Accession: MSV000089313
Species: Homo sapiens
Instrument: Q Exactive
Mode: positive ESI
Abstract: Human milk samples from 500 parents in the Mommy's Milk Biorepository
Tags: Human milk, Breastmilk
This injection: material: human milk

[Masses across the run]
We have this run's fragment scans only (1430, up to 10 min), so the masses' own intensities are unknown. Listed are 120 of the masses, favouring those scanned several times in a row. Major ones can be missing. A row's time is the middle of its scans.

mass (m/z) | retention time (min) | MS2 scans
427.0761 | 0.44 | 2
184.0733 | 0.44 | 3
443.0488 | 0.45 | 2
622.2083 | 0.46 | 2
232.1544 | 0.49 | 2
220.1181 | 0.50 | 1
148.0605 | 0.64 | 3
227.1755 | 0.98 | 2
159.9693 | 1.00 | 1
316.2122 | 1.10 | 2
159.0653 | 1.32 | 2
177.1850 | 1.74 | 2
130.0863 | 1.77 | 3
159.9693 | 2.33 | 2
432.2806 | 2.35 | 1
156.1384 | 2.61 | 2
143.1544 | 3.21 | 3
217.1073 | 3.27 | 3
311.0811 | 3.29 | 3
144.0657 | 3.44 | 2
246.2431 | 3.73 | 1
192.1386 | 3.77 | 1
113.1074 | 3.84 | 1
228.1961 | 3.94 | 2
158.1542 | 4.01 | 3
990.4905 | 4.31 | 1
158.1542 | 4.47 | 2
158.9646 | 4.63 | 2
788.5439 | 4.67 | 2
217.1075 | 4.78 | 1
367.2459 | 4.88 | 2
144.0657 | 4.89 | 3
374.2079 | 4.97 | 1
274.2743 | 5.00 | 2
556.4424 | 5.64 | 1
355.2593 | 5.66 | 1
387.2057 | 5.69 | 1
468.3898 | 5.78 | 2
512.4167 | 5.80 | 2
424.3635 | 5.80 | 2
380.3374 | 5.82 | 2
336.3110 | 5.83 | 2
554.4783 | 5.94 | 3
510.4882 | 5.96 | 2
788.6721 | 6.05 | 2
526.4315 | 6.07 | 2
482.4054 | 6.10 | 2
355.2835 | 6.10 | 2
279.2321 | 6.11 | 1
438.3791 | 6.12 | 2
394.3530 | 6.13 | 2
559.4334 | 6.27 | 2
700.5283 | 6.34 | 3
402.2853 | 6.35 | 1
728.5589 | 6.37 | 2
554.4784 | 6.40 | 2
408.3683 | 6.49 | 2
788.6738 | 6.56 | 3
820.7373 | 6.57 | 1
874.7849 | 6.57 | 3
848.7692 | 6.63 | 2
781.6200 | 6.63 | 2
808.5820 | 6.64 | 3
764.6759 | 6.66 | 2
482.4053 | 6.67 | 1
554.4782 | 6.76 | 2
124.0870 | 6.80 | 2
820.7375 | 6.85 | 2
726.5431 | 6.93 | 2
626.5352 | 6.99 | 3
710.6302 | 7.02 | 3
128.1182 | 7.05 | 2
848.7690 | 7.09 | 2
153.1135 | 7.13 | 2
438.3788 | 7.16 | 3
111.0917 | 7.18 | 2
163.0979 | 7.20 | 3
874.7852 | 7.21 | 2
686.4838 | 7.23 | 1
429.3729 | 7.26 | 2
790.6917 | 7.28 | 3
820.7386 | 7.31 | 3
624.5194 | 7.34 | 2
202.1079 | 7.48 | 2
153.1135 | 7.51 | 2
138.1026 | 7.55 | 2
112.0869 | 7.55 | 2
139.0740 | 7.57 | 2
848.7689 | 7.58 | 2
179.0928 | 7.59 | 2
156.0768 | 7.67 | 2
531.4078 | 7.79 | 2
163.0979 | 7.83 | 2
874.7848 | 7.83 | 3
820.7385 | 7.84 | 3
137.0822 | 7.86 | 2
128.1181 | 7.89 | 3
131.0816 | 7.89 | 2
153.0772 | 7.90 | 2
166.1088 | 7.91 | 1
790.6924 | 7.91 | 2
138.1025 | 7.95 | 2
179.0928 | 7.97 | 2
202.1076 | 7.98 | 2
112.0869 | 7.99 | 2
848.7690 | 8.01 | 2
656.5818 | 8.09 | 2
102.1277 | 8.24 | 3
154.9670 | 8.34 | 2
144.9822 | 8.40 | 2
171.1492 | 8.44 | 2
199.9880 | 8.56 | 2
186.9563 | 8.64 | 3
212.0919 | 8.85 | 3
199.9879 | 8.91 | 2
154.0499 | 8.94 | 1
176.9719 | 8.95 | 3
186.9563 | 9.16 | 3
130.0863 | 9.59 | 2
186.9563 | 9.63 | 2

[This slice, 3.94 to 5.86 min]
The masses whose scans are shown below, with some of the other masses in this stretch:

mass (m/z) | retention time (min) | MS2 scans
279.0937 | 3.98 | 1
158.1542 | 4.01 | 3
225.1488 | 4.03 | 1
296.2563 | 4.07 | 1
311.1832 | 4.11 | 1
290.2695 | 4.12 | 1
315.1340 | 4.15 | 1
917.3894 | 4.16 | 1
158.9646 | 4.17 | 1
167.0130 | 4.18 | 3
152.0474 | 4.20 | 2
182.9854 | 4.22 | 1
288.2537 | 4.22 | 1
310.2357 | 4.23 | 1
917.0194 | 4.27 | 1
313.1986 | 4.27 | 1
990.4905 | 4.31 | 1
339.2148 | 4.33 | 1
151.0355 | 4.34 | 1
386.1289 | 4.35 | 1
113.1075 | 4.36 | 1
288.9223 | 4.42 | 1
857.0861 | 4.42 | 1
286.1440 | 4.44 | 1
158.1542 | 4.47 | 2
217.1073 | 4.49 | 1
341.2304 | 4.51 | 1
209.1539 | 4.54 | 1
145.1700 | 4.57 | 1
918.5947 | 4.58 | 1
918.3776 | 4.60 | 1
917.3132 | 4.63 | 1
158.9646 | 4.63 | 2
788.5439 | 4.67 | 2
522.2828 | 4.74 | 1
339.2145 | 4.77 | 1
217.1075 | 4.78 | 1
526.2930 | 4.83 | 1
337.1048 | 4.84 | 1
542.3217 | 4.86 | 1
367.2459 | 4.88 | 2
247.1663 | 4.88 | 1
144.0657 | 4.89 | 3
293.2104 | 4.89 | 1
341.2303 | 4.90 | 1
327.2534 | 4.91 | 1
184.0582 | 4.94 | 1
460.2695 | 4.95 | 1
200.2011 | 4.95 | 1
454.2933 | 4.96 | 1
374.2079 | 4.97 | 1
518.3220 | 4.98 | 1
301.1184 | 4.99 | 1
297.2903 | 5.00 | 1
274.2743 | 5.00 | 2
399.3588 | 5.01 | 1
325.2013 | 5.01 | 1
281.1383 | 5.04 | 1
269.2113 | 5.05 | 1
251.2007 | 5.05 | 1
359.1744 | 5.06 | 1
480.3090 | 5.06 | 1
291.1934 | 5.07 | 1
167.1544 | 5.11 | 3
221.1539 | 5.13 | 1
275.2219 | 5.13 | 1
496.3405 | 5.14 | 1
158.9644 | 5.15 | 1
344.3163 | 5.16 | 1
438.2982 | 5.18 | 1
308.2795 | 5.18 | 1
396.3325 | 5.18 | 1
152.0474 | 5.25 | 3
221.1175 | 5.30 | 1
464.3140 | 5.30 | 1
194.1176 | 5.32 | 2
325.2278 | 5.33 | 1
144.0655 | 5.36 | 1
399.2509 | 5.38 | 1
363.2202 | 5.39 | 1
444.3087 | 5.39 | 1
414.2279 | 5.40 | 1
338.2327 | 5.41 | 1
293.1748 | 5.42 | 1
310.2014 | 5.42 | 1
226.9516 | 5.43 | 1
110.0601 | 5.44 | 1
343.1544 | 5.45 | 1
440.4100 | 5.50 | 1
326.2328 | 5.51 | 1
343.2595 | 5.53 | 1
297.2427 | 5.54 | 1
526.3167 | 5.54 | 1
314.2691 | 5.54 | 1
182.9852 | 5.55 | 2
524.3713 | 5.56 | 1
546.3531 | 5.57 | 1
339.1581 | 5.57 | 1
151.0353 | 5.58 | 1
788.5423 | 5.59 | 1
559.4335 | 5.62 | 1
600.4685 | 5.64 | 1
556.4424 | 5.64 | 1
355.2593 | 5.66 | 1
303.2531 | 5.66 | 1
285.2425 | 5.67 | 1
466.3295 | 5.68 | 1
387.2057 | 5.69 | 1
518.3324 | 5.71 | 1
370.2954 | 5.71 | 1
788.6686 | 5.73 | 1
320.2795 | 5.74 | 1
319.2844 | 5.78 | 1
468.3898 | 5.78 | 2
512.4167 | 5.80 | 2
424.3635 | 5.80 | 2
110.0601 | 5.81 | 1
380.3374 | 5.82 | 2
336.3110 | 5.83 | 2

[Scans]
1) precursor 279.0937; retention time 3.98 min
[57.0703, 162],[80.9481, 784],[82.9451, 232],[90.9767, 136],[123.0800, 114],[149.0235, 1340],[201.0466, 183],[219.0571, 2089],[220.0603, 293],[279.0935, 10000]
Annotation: Tentative composition C18H16OP+. This scan alone may not settle the call.

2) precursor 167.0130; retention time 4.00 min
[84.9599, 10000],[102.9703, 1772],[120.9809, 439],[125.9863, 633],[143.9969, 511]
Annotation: Likely inorganic or metal-containing ion. Estimated probability 0.80.

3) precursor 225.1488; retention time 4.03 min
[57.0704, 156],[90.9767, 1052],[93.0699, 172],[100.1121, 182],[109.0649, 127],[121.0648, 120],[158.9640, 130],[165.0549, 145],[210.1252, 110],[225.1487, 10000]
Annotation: Likely formula C13H20O3 ([M+H]+, ion C13H21O3+).

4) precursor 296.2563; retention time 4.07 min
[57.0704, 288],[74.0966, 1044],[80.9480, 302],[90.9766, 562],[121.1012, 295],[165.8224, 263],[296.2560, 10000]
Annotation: Tentatively Lauryldiethanolamine, CCCCCCCCCCCCN(CCO)CCO or a related isomer (C16H35NO2, [M+Na]+). Another ion of the same compound would help confirm this. Estimated probability 0.51.
Peak assignments:
296.2560 C16H35NNaO2+ (precursor)
121.1012 C9H13+
74.0966 C4H12N+
57.0704 C4H9+

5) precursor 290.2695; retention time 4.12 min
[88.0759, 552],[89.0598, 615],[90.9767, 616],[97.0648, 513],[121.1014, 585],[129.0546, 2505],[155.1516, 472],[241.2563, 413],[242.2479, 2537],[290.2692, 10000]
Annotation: The ion is C16H36NO3+. This scan alone may not settle the call.

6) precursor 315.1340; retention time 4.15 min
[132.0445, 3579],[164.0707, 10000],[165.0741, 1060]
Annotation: [M+H]+ of C17H18N2O4, probably COC(=O)Nc1ccc(Cc2ccc(NC(=O)OC)cc2)cc1. Estimated probability 0.74.
Ranked candidates for C17H18N2O4 [M+H]+:
0.74 COC(=O)Nc1ccc(Cc2ccc(NC(=O)OC)cc2)cc1
0.26 none of these
Peak assignments:
164.0707 C9H10NO2+ (*Cc1ccc(NC(=O)OC)cc1)
132.0445 C8H6NO+ (C9H13NO3 lost)

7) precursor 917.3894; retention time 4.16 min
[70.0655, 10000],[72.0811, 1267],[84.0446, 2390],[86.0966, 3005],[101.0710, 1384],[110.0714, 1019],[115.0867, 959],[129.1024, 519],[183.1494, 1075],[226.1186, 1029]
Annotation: Small ions: 129.1024 C6H13N2O+, 115.0867 C5H11N2O+, 110.0714 C5H8N3+, 101.0710 C4H9N2O+, 86.0966 C5H12N+, 84.0446 C4H6NO+, 72.0811 C4H10N+, 70.0655 C4H8N+. Often a marker: 86.0966 (leucine or isoleucine immonium), 84.0446 (glutamate or glutamine fragment), 70.0655 (proline immonium); isomers are possible. No confident formula. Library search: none.

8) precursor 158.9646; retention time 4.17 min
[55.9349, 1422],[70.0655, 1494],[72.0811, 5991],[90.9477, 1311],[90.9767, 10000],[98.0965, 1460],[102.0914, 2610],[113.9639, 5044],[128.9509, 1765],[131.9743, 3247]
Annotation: Likely salt cluster ion. Estimated probability 0.80.

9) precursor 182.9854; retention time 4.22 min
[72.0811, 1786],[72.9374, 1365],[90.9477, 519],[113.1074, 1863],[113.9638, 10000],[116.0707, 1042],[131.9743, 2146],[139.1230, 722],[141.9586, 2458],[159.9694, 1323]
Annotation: Likely inorganic or metal-containing ion. Estimated probability 0.80.

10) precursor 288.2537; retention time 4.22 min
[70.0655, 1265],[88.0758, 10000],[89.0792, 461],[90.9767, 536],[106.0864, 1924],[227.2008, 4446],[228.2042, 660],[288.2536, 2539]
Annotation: [M+H]+, C16H33NO3, CCCCCCCCCCCC(=O)N(CCO)CCO, Lauryl diethanolamide [level 2] Chain, branch and double-bond positions are not determined.
Peak assignments:
288.2536 C16H34NO3+ (precursor)
227.2008 C14H27O2+ (C2H7NO lost)
106.0864 C4H12NO2+ (C12H22O lost)
88.0758 C4H10NO+
70.0655 C4H8N+

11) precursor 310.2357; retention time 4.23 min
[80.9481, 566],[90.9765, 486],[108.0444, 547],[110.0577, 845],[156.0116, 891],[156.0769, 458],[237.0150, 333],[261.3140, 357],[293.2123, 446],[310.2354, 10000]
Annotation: Elutes with scan 10, and together they fit one molecule, C16H33NO3, as [M+H]+ there and [M+Na]+ here. That would make the ion C16H33NNaO3+.

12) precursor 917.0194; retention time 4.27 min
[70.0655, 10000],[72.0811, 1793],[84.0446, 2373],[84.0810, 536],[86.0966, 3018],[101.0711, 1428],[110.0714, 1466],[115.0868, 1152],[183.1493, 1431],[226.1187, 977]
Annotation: Small ions: 115.0868 C5H11N2O+, 110.0714 C5H8N3+, 101.0711 C4H9N2O+, 86.0966 C5H12N+, 84.0810 C5H10N+, 84.0446 C4H6NO+, 72.0811 C4H10N+, 70.0655 C4H8N+. Often a marker: 86.0966 (leucine or isoleucine immonium), 84.0446 (glutamate or glutamine fragment), 70.0655 (proline immonium); isomers are possible. No confident formula. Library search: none.

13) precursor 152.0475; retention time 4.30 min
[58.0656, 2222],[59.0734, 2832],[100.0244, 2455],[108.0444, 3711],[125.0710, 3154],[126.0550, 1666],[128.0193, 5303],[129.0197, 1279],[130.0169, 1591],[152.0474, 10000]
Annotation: Tentative composition C6H11KNO+. Another ion of the same compound would help confirm this. Much of the strong signal is not assigned to this ion.

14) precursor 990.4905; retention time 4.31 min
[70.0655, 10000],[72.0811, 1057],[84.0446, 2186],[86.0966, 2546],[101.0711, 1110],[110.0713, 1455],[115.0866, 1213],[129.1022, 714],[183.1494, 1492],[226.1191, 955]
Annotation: Small ions: 129.1022 C6H13N2O+, 115.0866 C5H11N2O+, 110.0713 C5H8N3+, 101.0711 C4H9N2O+, 86.0966 C5H12N+, 84.0446 C4H6NO+, 72.0811 C4H10N+, 70.0655 C4H8N+. Often a marker: 86.0966 (leucine or isoleucine immonium), 84.0446 (glutamate or glutamine fragment), 70.0655 (proline immonium); isomers are possible. No confident formula. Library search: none.

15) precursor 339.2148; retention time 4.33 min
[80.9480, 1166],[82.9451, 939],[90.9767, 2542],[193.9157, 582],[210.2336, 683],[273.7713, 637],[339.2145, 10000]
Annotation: Tentative composition C17H32NaO5+. Another ion of the same compound would help confirm this.

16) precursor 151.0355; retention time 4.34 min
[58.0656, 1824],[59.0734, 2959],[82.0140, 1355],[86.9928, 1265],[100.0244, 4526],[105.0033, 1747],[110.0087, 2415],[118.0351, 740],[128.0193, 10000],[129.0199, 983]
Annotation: Probably not a sample metabolite as such: magnesium adduct ion, MgC5H7N2O2+. This scan alone may not settle the call. Estimated probability 0.77.

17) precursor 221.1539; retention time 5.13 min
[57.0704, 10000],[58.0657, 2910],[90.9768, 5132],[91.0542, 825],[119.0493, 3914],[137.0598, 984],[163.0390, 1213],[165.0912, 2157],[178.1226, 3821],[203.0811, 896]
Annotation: [M+H]+ of C14H20O2, probably 2,6-Di-tert-butyl-1,4-benzoquinone, CC(C)(C)C1=CC(=O)C=C(C(C)(C)C)C1=O. Estimated probability 0.82.
Ranked candidates for C14H20O2 [M+H]+:
0.82 2,6-Di-tert-butyl-1,4-benzoquinone, CC(C)(C)C1=CC(=O)C=C(C(C)(C)C)C1=O
0.07 CC(C)(C)C1=CC(=O)C(C(C)(C)C)=CC1=O
0.11 none of these
Peak assignments:
165.0912 C10H13O2+ (*C1=CC(=O)C=C(C(C)(C)C)C1=O)
137.0598 C8H9O2+ (C6H12 lost)
119.0493 C8H7O+ (C6H14O lost)
91.0542 C7H7+ (C7H14O2 lost)
57.0704 C4H9+ (*C(C)(C)C)

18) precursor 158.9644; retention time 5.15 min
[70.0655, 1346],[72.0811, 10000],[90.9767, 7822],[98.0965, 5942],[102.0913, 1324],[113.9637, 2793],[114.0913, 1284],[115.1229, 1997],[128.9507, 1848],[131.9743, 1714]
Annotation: Likely salt cluster ion. This scan alone may not settle the call. Estimated probability 0.78.

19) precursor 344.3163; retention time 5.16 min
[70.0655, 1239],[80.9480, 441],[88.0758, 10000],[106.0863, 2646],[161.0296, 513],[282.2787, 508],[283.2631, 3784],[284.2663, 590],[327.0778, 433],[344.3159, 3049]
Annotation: Tentatively N,N-bis(2-hydroxyethyl)hexadecanamide, CCCCCCCCCCCCCCCC(=O)N(CCO)CCO or a related isomer (C20H41NO3, [M+H]+). Estimated probability 0.64. Class: Fatty Acyls.
Peak assignments:
344.3159 C20H42NO3+ (precursor)
283.2631 C18H35O2+ (C2H7NO lost)
282.2787 C18H36NO+ (C2H6O2 lost)
106.0863 C4H12NO2+
88.0758 C4H10NO+
70.0655 C4H8N+

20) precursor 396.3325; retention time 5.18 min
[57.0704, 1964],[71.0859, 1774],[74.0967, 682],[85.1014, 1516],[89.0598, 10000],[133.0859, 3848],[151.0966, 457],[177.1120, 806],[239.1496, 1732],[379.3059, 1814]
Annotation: Tentatively 2-[2-[2-[2-(2-decoxyethoxy)ethoxy]ethoxy]ethoxy]ethanol, CCCCCCCCCCOCCOCCOCCOCCOCCO or a related isomer (C20H42O6, [M+NH4]+). Estimated probability 0.52. Class: Organooxygen compounds.
Peak assignments:
379.3059 C20H43O6+ (NH3 lost)
239.1496 C10H23O6+ (C10H23N lost)
177.1120 C8H17O4+
151.0966 C6H15O4+
133.0859 C6H13O3+
89.0598 C4H9O2+
85.1014 C6H13+
71.0859 C5H11+
57.0704 C4H9+

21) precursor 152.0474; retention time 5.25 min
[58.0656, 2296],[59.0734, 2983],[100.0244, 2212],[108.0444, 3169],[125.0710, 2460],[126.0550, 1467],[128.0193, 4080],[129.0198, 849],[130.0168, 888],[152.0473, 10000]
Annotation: Tentative composition C6H11KNO+. Another ion of the same compound would help confirm this.

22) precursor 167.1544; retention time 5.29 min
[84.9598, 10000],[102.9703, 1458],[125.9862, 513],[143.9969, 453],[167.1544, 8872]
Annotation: Tentative composition C10H19N2+. Possibly formed in the source. Much of the strong signal is not assigned to this ion.

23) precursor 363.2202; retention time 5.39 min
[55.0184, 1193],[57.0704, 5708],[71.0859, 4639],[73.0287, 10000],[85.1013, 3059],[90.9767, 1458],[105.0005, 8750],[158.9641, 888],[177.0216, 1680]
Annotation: Tentative composition C18H35O5S+. Estimated probability 0.80.
Ranked candidates for C18H34O5S [M+H]+:
0.17 CCCCCCCCCCCCOC(=O)CCS(=O)CCC(=O)O (in silico)
0.83 none of these
Peak assignments:
177.0216 C6H9O4S+ (C12H26O lost)
105.0005 C3H5O2S+
85.1013 C6H13+
73.0287 C3H5O2+
71.0859 C5H11+
57.0704 C4H9+
55.0184 C3H3O+

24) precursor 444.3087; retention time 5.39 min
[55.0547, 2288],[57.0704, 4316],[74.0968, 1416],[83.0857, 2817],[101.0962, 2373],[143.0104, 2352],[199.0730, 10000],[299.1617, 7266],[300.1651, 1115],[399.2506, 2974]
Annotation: Likely formula C20H43O7P ([M+NH4]+, ion C20H47NO7P+). Estimated probability 0.87. Class: Organic phosphoric acids and derivatives.
Peak assignments:
399.2506 C18H40O7P+ (C2H7N lost)
299.1617 C12H28O6P+ (C8H19NO lost)
199.0730 C6H16O5P+
143.0104 C2H8O5P+
101.0962 C6H13O+
83.0857 C6H11+
57.0704 C4H9+
55.0547 C4H7+

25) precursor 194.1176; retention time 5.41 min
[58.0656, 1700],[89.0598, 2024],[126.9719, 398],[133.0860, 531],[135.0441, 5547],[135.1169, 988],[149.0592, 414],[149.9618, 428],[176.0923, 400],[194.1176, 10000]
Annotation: Tentative composition C11H16NO2+. Estimated probability 0.66.
Ranked candidates for C11H16NO2 [M]+:
0.42 (3-carboxyphenyl)methyl-trimethylazanium, C[N+](C)(C)Cc1cccc(C(=O)O)c1
0.05 (4-carboxyphenyl)methyl-trimethylazanium, C[N+](C)(C)Cc1ccc(C(=O)O)cc1
0.53 none of these
Peak assignments:
194.1176 C11H16NO2+ (precursor)
149.0592 C9H9O2+ (C2H7N lost)
135.1169 C10H15+ (CHNO2 lost)
135.0441 C8H7O2+ (C3H9N lost)
58.0656 C3H8N+ (C8H8O2 lost)

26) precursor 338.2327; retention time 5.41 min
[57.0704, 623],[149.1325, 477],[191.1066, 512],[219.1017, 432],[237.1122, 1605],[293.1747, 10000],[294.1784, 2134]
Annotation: Tentative composition C19H32NO4+. This scan alone may not settle the call. Estimated probability 0.77.
Peak assignments:
293.1747 C17H25O4+ (C2H7N lost)
237.1122 C13H17O4+ (C6H15N lost)
191.1066 C12H15O2+ (C7H17NO2 lost)
149.1325 C11H17+ (C8H15NO4 lost)
57.0704 C4H9+

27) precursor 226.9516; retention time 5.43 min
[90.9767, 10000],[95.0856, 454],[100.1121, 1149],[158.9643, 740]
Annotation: Likely salt cluster ion. Estimated probability 0.97.

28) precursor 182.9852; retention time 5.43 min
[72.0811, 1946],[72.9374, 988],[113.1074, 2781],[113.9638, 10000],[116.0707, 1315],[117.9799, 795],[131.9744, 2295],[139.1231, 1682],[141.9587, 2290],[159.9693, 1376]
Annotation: Likely inorganic or metal-containing ion. Estimated probability 0.80.

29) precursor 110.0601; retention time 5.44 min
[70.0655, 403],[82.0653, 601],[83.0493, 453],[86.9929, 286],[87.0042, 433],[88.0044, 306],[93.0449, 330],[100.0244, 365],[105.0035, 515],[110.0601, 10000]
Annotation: The ion is C6H8NO+.

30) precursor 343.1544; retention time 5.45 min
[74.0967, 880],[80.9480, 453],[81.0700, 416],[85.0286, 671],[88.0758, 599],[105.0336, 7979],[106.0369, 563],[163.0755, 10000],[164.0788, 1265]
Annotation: [M+H]+ of C20H22O5; best candidate, uncertain: Di(propylene glycol) dibenzoate, CC(COCC(C)OC(=O)c1ccccc1)OC(=O)c1ccccc1. Estimated probability 0.59.
Ranked candidates for C20H22O5 [M+H]+:
0.59 Di(propylene glycol) dibenzoate, CC(COCC(C)OC(=O)c1ccccc1)OC(=O)c1ccccc1
0.11 2-(2-benzoyloxypropoxy)propyl benzoate, CC(COC(=O)c1ccccc1)OCC(C)OC(=O)c1ccccc1
0.10 3-(3-benzoyloxypropoxy)propyl benzoate, O=C(OCCCOCCCOC(=O)c1ccccc1)c1ccccc1
0.09 2-(1-benzoyloxypropan-2-yloxy)propyl benzoate, CC(COC(=O)c1ccccc1)OC(C)COC(=O)c1ccccc1
0.11 none of these
Peak assignments:
163.0755 C10H11O2+ (C10H12O3 lost)
105.0336 C7H5O+
85.0286 C4H5O2+
81.0700 C6H9+

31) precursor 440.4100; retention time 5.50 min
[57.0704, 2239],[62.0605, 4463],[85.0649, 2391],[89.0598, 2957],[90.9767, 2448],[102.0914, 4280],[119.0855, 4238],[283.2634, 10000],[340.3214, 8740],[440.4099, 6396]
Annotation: Likely formula C27H53NO3 ([M+H]+, ion C27H54NO3+). Estimated probability 0.84.
Peak assignments:
440.4099 C27H54NO3+ (precursor)
340.3214 C21H42NO2+ (C6H12O lost)
283.2634 C18H35O2+ (C9H19NO lost)
119.0855 C9H11+
102.0914 C5H12NO+
85.0649 C5H9O+
62.0605 C2H8NO+
57.0704 C4H9+

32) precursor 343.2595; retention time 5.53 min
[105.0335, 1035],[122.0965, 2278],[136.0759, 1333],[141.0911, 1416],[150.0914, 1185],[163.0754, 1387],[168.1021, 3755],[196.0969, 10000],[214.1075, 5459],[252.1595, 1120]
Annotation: Likely formula C18H31NO4 ([M+NH4]+, ion C18H35N2O4+). Estimated probability 0.99.
Peak assignments:
214.1075 C10H16NO4+ (C8H19N lost)
168.1021 C9H14NO2+ (C9H21NO2 lost)
163.0754 C10H11O2+
150.0914 C9H12NO+
141.0911 C8H13O2+
136.0759 C8H10NO+
122.0965 C8H12N+
105.0335 C7H5O+

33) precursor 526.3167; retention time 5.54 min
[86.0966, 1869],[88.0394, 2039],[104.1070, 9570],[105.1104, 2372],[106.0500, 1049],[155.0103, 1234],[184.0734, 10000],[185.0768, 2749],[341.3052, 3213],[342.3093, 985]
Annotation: Tentatively the lipid LPS 18:0 (C24H48NO9P, [M+H]+). Estimated probability 0.66.
Peak assignments:
341.3052 C21H41O3+ (C3H8NO6P lost)
184.0734 C5H15NO4P+
155.0103 C3H8O5P+
106.0500 C3H8NO3+
104.1070 C5H14NO+
88.0394 C3H6NO2+
86.0966 C5H12N+

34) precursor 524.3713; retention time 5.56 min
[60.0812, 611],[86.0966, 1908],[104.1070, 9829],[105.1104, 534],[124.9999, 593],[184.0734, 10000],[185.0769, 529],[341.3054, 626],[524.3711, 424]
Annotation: Level 3: LPC 18:0 | C26H54NO7P | [M+H]+. The spectrum gives chain length, not branching or attachment site.
Peak assignments:
524.3711 C26H55NO7P+ (precursor)
341.3054 C21H41O3+ (C5H14NO4P lost)
184.0734 C5H15NO4P+
124.9999 C2H6O4P+
104.1070 C5H14NO+
86.0966 C5H12N+
60.0812 C3H10N+

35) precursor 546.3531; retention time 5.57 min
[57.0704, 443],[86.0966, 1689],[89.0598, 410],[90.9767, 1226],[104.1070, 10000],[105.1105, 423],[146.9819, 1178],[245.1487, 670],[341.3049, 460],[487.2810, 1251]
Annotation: Comes out with scan 34, and the two masses fit one molecule, C26H54NO7P, as [M+H]+ there and [M+Na]+ here. That would make the ion C26H54NNaO7P+.
Peak assignments:
487.2810 C23H45NaO7P+ (C3H9N lost)
341.3049 C21H41O3+
146.9819 C2H5NaO4P+
104.1070 C5H14NO+
86.0966 C5H12N+
57.0704 C4H9+

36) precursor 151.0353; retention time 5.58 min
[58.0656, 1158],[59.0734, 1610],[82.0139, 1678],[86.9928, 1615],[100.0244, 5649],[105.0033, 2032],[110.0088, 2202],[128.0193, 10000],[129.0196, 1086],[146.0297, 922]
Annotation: Probably not a sample metabolite as such: magnesium adduct ion, MgC5H7N2O2+. This scan alone may not settle the call. Estimated probability 0.77.

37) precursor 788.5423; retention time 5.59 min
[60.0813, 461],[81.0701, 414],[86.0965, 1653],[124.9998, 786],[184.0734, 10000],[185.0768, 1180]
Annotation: Probably PS 36:2, C42H78NO10P, as [M+H]+. Estimated probability 0.86.
Peak assignments:
184.0734 C5H15NO4P+
124.9998 C2H6O4P+
86.0965 C5H12N+
81.0701 C6H9+
60.0813 C3H10N+

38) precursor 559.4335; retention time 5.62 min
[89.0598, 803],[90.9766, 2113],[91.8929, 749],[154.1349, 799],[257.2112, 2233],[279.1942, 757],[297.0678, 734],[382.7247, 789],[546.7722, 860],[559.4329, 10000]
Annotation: The ion is C33H60NaO5+. Another ion of the same compound would help confirm this.

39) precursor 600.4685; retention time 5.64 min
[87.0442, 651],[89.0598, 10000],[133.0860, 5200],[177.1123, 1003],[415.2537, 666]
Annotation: Likely Polidocanol, CCCCCCCCCCCCOCCOCCOCCOCCOCCOCCOCCOCCOCCO or a close isomer (C30H62O10, [M+NH4]+). Estimated probability 0.86. Class: Organooxygen compounds.
Peak assignments:
415.2537 C18H39O10+ (C12H27N lost)
177.1123 C8H17O4+
133.0860 C6H13O3+
89.0598 C4H9O2+
87.0442 C4H7O2+

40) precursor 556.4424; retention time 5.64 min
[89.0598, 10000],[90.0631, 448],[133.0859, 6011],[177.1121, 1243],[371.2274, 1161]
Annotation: Likely Octaethylene glycol monododecyl ether, CCCCCCCCCCCCOCCOCCOCCOCCOCCOCCOCCOCCO or a close isomer (C28H58O9, [M+NH4]+). Estimated probability 0.74. Class: Organooxygen compounds.
Peak assignments:
371.2274 C16H35O9+ (C12H27N lost)
177.1121 C8H17O4+
133.0859 C6H13O3+
89.0598 C4H9O2+

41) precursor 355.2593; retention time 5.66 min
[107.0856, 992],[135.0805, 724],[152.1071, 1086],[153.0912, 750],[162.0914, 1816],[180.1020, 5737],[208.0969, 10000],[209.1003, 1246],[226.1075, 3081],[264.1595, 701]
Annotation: Likely formula C19H31NO4 ([M+NH4]+, ion C19H35N2O4+). Estimated probability 0.90.
Peak assignments:
226.1075 C11H16NO4+ (C8H19N lost)
180.1020 C10H14NO2+ (C9H21NO2 lost)
162.0914 C10H12NO+
153.0912 C9H13O2+
152.1071 C9H14NO+
135.0805 C9H11O+
107.0856 C8H11+

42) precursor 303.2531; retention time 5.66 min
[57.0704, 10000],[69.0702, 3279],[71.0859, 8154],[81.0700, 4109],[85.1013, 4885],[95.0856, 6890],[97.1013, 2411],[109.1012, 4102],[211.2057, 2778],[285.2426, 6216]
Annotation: MG 14:0, C17H34O4, [M+H]+ (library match).
Peak assignments:
285.2426 C17H33O3+ (H2O lost)
211.2057 C14H27O+ (C3H8O3 lost)
109.1012 C8H13+
97.1013 C7H13+
95.0856 C7H11+
85.1013 C6H13+
81.0700 C6H9+
71.0859 C5H11+
69.0702 C5H9+
57.0704 C4H9+

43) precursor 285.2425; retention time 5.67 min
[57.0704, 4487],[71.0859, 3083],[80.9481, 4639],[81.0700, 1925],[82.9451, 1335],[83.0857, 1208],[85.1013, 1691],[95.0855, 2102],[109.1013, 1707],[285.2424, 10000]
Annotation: Elutes with scan 42, and the two masses fit one molecule, C17H34O4, as [M+H]+ there and [M+H-H2O]+ here. Tentatively the lipid MG 14:0 (C17H34O4, [M+H-H2O]+). Estimated probability 0.64.
Peak assignments:
285.2424 C17H33O3+ (precursor)
109.1013 C8H13+ (C9H20O3 lost)
95.0855 C7H11+ (C10H22O3 lost)
85.1013 C6H13+
83.0857 C6H11+
81.0700 C6H9+
71.0859 C5H11+
57.0704 C4H9+

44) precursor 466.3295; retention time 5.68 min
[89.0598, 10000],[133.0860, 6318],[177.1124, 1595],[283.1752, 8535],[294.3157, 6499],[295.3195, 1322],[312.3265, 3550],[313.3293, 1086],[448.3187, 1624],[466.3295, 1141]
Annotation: Tentatively the lipid LPE O-18:1 (C23H48NO6P, [M+H]+). Estimated probability 0.63.
Peak assignments:
466.3295 C23H49NO6P+ (precursor)
448.3187 C23H47NO5P+ (H2O lost)
312.3265 C20H42NO+ (C3H7O5P lost)
294.3157 C20H40N+ (C3H9O6P lost)

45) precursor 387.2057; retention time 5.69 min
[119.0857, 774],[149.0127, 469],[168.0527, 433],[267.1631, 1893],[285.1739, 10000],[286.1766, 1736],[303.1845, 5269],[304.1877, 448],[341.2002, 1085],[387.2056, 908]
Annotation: Neutral losses: CH2O2 to 341.2002. Small ions: 119.0857 C9H11+. Formula candidates: C17H31N4O4S+ 0.20. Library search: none.

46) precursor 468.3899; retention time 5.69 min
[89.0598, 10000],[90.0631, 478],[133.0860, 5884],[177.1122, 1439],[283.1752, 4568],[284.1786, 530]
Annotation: Likely formula C24H50O7 ([M+NH4]+, ion C24H54NO7+). Estimated probability 0.84.
Ranked candidates for C24H50O7 [M+NH4]+:
0.38 Hexaethylene glycol monododecyl ether, CCCCCCCCCCCCOCCOCCOCCOCCOCCOCCO
0.05 CCCCCCCCCCC(C)OCCOCCOCCOCCOCCOCCO (in silico)
0.57 none of these
Peak assignments:
283.1752 C12H27O7+ (C12H27N lost)

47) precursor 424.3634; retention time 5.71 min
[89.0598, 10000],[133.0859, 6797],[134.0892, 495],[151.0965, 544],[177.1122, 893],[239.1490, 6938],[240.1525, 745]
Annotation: Likely Laureth-5, CCCCCCCCCCCCOCCOCCOCCOCCOCCO or a close isomer (C22H46O6, [M+NH4]+). Estimated probability 0.78. Class: Organooxygen compounds.
Ranked candidates for C22H46O6 [M+NH4]+:
0.49 Laureth-5, CCCCCCCCCCCCOCCOCCOCCOCCOCCO
0.17 CCCCCCCCCCC(C)OCCOCCOCCOCCOCCO
0.09 CCCCCCCCCC(CC)OCCOCCOCCOCCOCCO
0.04 CCCCCCCC(CCCC)OCCOCCOCCOCCOCCO
0.21 none of these
Peak assignments:
239.1490 C10H23O6+ (C12H27N lost)
151.0965 C6H15O4+

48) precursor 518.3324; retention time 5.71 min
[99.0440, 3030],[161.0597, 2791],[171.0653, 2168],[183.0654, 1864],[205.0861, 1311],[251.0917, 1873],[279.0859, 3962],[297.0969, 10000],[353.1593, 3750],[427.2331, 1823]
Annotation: Tentative composition C26H48NO9+. This scan alone may not settle the call. Estimated probability 0.84.
Peak assignments:
279.0859 C14H15O6+
251.0917 C13H15O5+
205.0861 C12H13O3+
183.0654 C9H11O4+
171.0653 C8H11O4+
161.0597 C10H9O2+
99.0440 C5H7O2+

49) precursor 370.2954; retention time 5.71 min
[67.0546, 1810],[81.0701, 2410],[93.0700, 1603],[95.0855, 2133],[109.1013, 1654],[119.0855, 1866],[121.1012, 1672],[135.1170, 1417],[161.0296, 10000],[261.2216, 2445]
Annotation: The ion is C21H40NO4+. Estimated probability 1.00.
Peak assignments:
261.2216 C18H29O+
135.1170 C10H15+
121.1012 C9H13+
119.0855 C9H11+
109.1013 C8H13+
95.0855 C7H11+
93.0700 C7H9+
81.0701 C6H9+
67.0546 C5H7+

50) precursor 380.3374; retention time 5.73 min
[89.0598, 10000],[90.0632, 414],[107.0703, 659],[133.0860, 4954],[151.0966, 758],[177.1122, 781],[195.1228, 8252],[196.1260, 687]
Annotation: Tentatively 3,6,9,12-Tetraoxatetracosan-1-ol, CCCCCCCCCCCCOCCOCCOCCOCCO or a related isomer (C20H42O5, [M+NH4]+). Estimated probability 0.69. Class: Organooxygen compounds.
Peak assignments:
195.1228 C8H19O5+ (C12H27N lost)
151.0966 C6H15O4+
107.0703 C4H11O3+

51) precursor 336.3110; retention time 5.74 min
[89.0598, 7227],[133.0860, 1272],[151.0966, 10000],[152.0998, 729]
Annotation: Likely Triethylene Glycol Monododecyl Ether, CCCCCCCCCCCCOCCOCCOCCO or a close isomer (C18H38O4, [M+NH4]+). Estimated probability 0.78. Class: Organooxygen compounds.
Peak assignments:
151.0966 C6H15O4+ (C12H27N lost)

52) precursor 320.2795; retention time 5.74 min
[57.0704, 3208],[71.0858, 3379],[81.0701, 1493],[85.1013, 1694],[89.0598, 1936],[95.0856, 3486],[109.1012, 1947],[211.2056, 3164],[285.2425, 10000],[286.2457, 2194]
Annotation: Likely formula C17H34O4 ([M+NH4]+, ion C17H38NO4+). Estimated probability 0.98. Class: Glycerolipids.
Peak assignments:
285.2425 C17H33O3+ (H2O + NH3 lost)
211.2056 C14H27O+
109.1012 C8H13+
95.0856 C7H11+
85.1013 C6H13+
81.0701 C6H9+
71.0858 C5H11+
57.0704 C4H9+

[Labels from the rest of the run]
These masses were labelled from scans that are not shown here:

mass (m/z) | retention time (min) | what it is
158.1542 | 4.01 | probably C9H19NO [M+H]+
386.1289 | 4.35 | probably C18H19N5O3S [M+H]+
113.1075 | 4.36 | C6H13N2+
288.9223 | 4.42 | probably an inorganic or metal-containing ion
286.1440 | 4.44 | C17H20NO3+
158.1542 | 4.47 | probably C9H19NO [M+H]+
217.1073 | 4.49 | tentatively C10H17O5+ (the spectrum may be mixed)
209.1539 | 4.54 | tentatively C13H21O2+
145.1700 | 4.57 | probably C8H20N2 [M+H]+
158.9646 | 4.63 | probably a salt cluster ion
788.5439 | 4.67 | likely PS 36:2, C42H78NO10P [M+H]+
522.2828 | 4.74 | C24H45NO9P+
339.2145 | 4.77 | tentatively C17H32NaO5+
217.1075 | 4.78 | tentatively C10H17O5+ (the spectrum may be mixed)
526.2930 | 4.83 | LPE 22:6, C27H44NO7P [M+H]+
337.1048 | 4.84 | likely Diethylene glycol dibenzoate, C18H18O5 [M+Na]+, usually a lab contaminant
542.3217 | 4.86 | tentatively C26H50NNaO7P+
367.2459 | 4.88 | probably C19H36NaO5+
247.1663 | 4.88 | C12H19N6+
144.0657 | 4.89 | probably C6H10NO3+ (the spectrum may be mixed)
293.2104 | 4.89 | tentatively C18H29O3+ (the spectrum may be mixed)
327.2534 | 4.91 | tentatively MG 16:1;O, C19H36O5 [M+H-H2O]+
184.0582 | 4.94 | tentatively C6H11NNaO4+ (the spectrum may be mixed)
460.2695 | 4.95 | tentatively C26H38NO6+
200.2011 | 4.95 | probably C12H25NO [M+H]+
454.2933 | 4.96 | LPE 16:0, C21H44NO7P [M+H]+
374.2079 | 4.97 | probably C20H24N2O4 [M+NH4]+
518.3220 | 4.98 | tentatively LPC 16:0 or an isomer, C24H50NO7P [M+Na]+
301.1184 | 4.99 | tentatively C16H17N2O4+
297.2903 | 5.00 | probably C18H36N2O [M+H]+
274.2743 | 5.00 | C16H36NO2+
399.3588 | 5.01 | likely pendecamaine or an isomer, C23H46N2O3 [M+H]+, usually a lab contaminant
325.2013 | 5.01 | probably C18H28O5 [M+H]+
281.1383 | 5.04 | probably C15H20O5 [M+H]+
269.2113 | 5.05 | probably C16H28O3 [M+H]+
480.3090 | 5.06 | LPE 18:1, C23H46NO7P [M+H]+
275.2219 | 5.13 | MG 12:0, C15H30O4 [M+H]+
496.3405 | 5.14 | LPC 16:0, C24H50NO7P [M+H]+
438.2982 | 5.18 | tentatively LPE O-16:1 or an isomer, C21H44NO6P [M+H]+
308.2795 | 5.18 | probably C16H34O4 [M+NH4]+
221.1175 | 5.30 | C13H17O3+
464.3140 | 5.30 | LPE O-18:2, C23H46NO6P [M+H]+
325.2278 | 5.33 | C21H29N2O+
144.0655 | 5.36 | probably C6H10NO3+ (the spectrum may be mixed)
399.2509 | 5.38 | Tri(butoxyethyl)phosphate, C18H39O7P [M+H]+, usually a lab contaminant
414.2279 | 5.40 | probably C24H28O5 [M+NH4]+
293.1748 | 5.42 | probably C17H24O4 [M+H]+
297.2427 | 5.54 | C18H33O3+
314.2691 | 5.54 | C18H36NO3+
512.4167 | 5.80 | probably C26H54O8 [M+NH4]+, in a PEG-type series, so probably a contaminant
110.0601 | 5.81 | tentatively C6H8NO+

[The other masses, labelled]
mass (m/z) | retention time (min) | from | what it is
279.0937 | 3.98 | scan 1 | tentatively C18H16OP+
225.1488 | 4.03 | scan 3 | probably C13H20O3 [M+H]+
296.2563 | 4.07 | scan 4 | tentatively Lauryldiethanolamine or an isomer, C16H35NO2 [M+Na]+, usually a lab contaminant
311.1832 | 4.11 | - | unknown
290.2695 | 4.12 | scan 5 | probably C16H36NO3+
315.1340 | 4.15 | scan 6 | likely COC(=O)Nc1ccc(Cc2ccc(NC(=O)OC)cc2)cc1, C17H18N2O4 [M+H]+, usually a lab contaminant
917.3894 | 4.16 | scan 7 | unknown
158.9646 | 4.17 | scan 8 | probably a salt cluster ion
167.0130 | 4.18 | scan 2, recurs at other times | probably an inorganic or metal-containing ion (perhaps background, or a peak's tail)
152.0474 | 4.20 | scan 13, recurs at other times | tentatively C6H11KNO+ (the spectrum may be mixed) (perhaps background, or a peak's tail)
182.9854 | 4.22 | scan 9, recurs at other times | probably an inorganic or metal-containing ion (perhaps background, or a peak's tail)
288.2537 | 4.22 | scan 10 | putatively Lauryl diethanolamide or an isomer, C16H33NO3 [M+H]+, usually a lab contaminant
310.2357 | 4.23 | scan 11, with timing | probably [M+Na]+ of the molecule that gives 288.2537 (putatively Lauryl diethanolamide or an isomer), usually a lab contaminant
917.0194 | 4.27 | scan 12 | unknown
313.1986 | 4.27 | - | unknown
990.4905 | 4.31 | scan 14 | unknown
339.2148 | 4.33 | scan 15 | tentatively C17H32NaO5+
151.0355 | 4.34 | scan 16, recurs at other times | probably a magnesium adduct ion (perhaps background, or a peak's tail)
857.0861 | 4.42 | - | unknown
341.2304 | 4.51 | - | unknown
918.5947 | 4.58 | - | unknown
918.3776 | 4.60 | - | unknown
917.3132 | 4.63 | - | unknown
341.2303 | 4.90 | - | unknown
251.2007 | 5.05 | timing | probably [M+H-H2O]+ of the molecule that gives 269.2113 (C16H28O3)
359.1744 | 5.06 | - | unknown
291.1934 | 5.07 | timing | probably [M+Na]+ of the molecule that gives 269.2113 (C16H28O3)
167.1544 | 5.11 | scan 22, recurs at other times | tentatively C10H19N2+ (the spectrum may be mixed) (perhaps background, or a peak's tail)
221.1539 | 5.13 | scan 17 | likely 2,6-Di-tert-butyl-1,4-benzoquinone, C14H20O2 [M+H]+, usually a lab contaminant
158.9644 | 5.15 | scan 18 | probably a salt cluster ion
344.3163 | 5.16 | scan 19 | tentatively N,N-bis(2-hydroxyethyl)hexadecanamide or an isomer, C20H41NO3 [M+H]+, usually a lab contaminant
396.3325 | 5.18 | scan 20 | tentatively 2-[2-[2-[2-(2-decoxyethoxy)ethoxy]ethoxy]ethoxy]ethanol or an isomer, C20H42O6 [M+NH4]+, usually a lab contaminant
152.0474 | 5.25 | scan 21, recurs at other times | tentatively C6H11KNO+ (perhaps background, or a peak's tail)
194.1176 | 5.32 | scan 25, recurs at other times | tentatively C11H16NO2+ (perhaps background, or a peak's tail)
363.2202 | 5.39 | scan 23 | tentatively C18H35O5S+
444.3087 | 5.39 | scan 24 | probably C20H43O7P [M+NH4]+
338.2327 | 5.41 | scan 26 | tentatively C19H32NO4+
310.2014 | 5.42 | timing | probably [M+NH4]+ of the molecule that gives 293.1748 (C17H24O4)
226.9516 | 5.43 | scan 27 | probably a salt cluster ion
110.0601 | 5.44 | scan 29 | probably C6H8NO+
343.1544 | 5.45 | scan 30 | tentatively Di(propylene glycol) dibenzoate, C20H22O5 [M+H]+, usually a lab contaminant
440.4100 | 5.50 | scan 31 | probably C27H53NO3 [M+H]+
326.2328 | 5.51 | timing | probably [M+H]+ of the molecule that gives 343.2595 (C18H31NO4)
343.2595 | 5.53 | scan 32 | probably C18H31NO4 [M+NH4]+
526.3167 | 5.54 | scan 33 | tentatively LPS 18:0, C24H48NO9P [M+H]+
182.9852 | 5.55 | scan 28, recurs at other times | probably an inorganic or metal-containing ion (perhaps background, or a peak's tail)
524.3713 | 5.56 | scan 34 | LPC 18:0, C26H54NO7P [M+H]+
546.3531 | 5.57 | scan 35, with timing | probably [M+Na]+ of the molecule that gives 524.3713 (LPC 18:0)
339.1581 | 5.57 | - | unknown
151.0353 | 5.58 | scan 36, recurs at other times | probably a magnesium adduct ion (perhaps background, or a peak's tail)
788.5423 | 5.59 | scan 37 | likely PS 36:2, C42H78NO10P [M+H]+
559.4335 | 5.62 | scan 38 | probably C33H60NaO5+
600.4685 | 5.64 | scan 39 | likely Polidocanol or an isomer, C30H62O10 [M+NH4]+, usually a lab contaminant
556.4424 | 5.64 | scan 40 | likely Octaethylene glycol monododecyl ether or an isomer, C28H58O9 [M+NH4]+, usually a lab contaminant
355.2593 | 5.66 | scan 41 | probably C19H31NO4 [M+NH4]+
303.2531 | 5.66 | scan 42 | putatively MG 14:0, C17H34O4 [M+H]+
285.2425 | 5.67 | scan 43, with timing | probably [M+H-H2O]+ of the molecule that gives 303.2531 (putatively MG 14:0)
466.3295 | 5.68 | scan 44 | tentatively LPE O-18:1, C23H48NO6P [M+H]+
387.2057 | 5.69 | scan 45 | unknown
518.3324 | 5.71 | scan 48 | tentatively C26H48NO9+
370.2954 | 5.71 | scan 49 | C21H40NO4+
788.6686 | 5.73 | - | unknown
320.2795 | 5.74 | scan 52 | probably C17H34O4 [M+NH4]+
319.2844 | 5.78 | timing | probably [M+H]+ of the molecule that gives 336.3110 (likely Triethylene Glycol Monododecyl Ether or an isomer), usually a lab contaminant
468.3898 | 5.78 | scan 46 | probably C24H50O7 [M+NH4]+, in a PEG-type series, so probably a contaminant
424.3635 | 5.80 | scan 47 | likely Laureth-5 or an isomer, C22H46O6 [M+NH4]+, usually a lab contaminant
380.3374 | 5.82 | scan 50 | tentatively 3,6,9,12-Tetraoxatetracosan-1-ol or an isomer, C20H42O5 [M+NH4]+, usually a lab contaminant
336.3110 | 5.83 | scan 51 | likely Triethylene Glycol Monododecyl Ether or an isomer, C18H38O4 [M+NH4]+, usually a lab contaminant

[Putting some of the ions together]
- At 4.22 min, 2 masses probably come from one molecule, putatively Lauryl diethanolamide or an isomer (C16H33NO3), usually a lab contaminant: 288.2537 [M+H]+ and 310.2357 [M+Na]+.
- At 5.05 min, 3 masses probably come from one molecule, C16H28O3: 269.2113 [M+H]+, 291.1934 [M+Na]+ and 251.2007 [M+H-H2O]+.
- At 5.42 min, 2 masses probably come from one molecule, C17H24O4: 293.1748 [M+H]+ and 310.2014 [M+NH4]+.
- At 5.53 min, 2 masses probably come from one molecule, C18H31NO4: 343.2595 [M+NH4]+ and 326.2328 [M+H]+.
- At 5.56 min, 2 masses probably come from one molecule, LPC 18:0 (C26H54NO7P): 524.3713 [M+H]+ and 546.3531 [M+Na]+.
- At 5.66 min, 2 masses probably come from one molecule, putatively MG 14:0 (C17H34O4): 303.2531 [M+H]+ and 285.2425 [M+H-H2O]+.
- At 5.83 min, 2 masses probably come from one molecule, likely Triethylene Glycol Monododecyl Ether or an isomer (C18H38O4), usually a lab contaminant: 336.3110 [M+NH4]+ and 319.2844 [M+H]+.